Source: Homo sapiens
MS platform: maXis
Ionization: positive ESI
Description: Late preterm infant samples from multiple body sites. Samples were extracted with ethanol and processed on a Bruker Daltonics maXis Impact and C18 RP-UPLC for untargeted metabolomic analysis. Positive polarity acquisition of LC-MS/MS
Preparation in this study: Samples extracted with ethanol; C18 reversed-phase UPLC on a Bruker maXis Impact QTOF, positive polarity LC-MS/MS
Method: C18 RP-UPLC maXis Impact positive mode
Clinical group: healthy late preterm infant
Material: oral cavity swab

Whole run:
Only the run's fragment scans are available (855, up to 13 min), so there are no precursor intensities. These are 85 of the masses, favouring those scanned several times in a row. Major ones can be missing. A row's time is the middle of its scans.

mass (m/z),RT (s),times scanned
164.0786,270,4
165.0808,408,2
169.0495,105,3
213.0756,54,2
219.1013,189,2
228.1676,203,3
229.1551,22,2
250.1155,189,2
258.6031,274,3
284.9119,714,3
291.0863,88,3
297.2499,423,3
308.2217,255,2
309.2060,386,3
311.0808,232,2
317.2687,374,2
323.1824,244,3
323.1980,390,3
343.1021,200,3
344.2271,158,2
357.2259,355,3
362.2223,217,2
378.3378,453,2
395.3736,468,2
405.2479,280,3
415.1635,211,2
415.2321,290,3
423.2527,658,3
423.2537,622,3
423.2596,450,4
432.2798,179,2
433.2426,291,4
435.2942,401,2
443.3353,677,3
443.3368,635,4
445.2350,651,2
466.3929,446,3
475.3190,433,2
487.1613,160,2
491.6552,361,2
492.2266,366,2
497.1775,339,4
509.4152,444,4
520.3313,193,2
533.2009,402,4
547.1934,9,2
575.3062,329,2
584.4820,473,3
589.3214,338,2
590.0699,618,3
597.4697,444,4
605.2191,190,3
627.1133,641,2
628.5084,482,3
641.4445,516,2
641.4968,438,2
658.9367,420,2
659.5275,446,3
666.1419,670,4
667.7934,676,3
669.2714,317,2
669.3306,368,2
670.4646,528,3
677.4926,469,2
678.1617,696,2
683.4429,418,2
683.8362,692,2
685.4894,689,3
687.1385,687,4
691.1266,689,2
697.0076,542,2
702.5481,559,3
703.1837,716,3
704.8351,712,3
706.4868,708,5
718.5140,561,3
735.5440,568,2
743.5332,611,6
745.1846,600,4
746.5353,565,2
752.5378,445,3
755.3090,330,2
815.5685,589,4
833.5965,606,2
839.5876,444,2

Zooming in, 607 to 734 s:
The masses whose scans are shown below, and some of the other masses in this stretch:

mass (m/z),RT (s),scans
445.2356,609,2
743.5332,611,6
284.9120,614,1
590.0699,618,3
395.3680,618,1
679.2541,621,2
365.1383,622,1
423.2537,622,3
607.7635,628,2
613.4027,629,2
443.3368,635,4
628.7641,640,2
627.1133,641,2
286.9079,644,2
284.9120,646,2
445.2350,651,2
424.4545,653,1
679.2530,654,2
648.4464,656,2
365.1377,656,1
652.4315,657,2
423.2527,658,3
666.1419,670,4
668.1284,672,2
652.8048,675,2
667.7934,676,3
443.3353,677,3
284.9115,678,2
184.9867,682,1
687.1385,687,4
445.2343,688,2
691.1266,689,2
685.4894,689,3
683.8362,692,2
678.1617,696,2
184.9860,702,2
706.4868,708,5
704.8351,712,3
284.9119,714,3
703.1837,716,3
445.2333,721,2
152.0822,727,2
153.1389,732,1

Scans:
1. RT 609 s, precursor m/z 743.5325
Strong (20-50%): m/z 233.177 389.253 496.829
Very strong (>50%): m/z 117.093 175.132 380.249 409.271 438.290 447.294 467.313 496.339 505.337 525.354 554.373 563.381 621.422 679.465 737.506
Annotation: Small ions: 117.093 C6H13O2+. No formula scored well. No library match.

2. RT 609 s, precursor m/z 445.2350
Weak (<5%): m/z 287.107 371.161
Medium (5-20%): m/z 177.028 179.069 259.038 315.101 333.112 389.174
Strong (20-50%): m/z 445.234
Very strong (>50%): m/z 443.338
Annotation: Ion formula probably C20H39NaO7P+. Another ion of the same compound would help confirm this. Much of the strong signal is not assigned to this ion.

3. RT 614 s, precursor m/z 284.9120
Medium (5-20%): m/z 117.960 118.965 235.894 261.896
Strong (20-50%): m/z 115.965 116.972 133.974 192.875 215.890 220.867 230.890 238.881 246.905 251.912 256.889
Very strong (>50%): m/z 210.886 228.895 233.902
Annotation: Likely inorganic or metal-containing ion.

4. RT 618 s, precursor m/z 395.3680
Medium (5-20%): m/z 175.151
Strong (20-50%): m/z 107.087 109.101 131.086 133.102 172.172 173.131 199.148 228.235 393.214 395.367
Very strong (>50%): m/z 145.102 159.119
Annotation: Ion C29H47+, likely [M+H-2H2O]+ of C29H50O2; structure open. This scan alone may not settle the call.
Peaks: 395.367: precursor; 199.148: C15H19+ (loss of C14H28); 173.131: C13H17+; 145.102: C11H13+; 133.102: C10H13+; 131.086: C10H11+; 109.101: C8H13+; 107.087: C8H11+

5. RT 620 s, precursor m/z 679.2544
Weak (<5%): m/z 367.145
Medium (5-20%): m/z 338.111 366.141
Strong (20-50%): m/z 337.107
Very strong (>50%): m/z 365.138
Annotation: Tentative formulas, best first: C40H39O10+, score 0.19. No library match.

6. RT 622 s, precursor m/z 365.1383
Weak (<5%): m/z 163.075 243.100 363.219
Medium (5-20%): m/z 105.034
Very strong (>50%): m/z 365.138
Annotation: Ion formula probably C20H22NaO5+. This scan alone may not settle the call.
Peaks: 365.138: precursor; 163.075: C10H11O2+; 105.034: C7H5O+

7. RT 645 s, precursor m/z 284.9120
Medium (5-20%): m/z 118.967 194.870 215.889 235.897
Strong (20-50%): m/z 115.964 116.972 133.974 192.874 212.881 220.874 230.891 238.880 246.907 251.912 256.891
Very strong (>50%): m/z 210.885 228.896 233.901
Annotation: Likely inorganic or metal-containing ion.

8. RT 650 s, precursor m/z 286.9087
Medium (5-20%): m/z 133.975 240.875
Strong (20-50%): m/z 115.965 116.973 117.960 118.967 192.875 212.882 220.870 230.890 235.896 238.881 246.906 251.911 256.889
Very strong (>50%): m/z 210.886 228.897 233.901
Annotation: Likely inorganic or metal-containing ion.

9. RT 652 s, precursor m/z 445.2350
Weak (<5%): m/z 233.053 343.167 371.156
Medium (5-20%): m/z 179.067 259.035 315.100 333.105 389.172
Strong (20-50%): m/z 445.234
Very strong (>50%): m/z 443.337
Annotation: Ion formula probably C20H39NaO7P+.

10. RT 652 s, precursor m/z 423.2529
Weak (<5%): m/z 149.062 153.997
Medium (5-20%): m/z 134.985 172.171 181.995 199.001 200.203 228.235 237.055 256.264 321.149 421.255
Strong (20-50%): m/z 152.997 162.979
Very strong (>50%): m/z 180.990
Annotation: Tentatively dibutyl 2-dibutoxyphosphorylbutanedioate, CCCCOC(=O)CC(C(=O)OCCCC)P(=O)(OCCCC)OCCCC (C20H39O7P, [M+H]+).
Chance of each structure for C20H39O7P [M+H]+: 0.61 dibutyl 2-dibutoxyphosphorylbutanedioate, CCCCOC(=O)CC(C(=O)OCCCC)P(=O)(OCCCC)OCCCC; 0.39 something else
Peaks: 321.149: C14H26O6P+ (loss of C6H14O); 237.055: C8H14O6P+ (loss of C12H26O); 180.990: C4H6O6P+; 162.979: C4H4O5P+; 134.985: C3H4O4P+

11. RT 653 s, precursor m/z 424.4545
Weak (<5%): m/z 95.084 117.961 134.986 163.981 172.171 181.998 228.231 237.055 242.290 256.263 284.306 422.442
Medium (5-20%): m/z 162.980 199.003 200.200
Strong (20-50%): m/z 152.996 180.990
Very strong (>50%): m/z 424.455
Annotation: Composition C28H58NO+; not identified further. This scan alone may not settle the call.

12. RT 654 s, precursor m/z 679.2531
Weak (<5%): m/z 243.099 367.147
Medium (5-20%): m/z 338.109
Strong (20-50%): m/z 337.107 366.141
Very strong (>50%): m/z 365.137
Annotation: Tentative formulas, best first: C40H39O10+, score 0.14. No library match.

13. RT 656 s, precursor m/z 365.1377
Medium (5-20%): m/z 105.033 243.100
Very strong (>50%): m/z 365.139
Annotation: Composition C20H22NaO5+; not identified further. This scan alone may not settle the call.
Peaks: 365.139: precursor; 105.033: C7H5O+

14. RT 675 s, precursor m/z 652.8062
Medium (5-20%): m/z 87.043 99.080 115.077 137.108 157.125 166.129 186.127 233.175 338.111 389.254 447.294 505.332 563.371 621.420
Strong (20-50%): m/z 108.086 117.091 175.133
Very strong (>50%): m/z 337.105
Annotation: Small ions: 137.108 C8H13N2+, 115.077 C6H11O2+, 87.043 C4H7O2+. No formula scored well. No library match.

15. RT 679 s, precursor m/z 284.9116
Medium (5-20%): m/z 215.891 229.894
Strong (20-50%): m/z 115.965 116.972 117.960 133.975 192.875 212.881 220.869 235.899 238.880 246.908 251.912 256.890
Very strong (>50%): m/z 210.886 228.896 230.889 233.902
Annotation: Likely inorganic or metal-containing ion.

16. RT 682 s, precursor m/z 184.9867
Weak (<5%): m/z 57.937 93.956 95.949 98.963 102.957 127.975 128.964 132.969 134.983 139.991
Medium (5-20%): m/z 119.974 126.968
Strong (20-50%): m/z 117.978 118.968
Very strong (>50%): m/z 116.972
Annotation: Likely inorganic or metal-containing ion.

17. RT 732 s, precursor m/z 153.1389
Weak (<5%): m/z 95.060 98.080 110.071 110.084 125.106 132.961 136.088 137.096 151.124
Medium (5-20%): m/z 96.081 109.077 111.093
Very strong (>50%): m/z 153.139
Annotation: Composition C9H17N2+; not identified further. Class: Azepanes.
Peaks: 153.139: precursor; 125.106: C7H13N2+ (loss of C2H4); 111.093: C6H11N2+ (loss of C3H6); 109.077: C6H9N2+ (loss of C3H8); 96.081: C6H10N+ (loss of C3H7N); 95.060: C5H7N2+ (loss of C4H10)

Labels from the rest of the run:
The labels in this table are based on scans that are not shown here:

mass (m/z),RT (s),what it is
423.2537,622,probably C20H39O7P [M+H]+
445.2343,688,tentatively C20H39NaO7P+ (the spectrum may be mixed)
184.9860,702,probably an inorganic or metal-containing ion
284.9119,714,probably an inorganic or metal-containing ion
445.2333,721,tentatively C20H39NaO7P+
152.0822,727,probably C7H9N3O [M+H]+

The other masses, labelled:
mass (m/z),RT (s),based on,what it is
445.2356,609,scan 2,tentatively C20H39NaO7P+ (the spectrum may be mixed)
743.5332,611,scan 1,unknown
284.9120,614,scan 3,probably an inorganic or metal-containing ion
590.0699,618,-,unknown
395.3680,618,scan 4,probably C29H50O2 [M+H-2H2O]+
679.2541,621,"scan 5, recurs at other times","unknown (perhaps background, or a peak's tail)"
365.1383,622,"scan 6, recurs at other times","tentatively C20H22NaO5+ (perhaps background, or a peak's tail)"
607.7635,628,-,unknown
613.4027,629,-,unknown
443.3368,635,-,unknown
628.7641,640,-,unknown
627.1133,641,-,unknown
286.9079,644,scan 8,probably an inorganic or metal-containing ion
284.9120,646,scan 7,probably an inorganic or metal-containing ion
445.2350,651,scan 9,tentatively C20H39NaO7P+
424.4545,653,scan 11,probably C28H58NO+
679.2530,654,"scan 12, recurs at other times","unknown (perhaps background, or a peak's tail)"
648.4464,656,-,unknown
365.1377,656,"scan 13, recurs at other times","probably C20H22NaO5+ (perhaps background, or a peak's tail)"
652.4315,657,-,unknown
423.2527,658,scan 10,"tentatively dibutyl 2-dibutoxyphosphorylbutanedioate, C20H39O7P [M+H]+, usually a lab contaminant"
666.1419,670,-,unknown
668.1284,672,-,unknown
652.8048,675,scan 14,unknown
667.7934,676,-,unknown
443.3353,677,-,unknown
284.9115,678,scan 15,probably an inorganic or metal-containing ion
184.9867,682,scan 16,probably an inorganic or metal-containing ion
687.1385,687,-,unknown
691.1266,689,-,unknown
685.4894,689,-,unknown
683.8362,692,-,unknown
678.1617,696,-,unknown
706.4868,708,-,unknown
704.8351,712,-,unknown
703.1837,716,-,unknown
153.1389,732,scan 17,C9H17N2+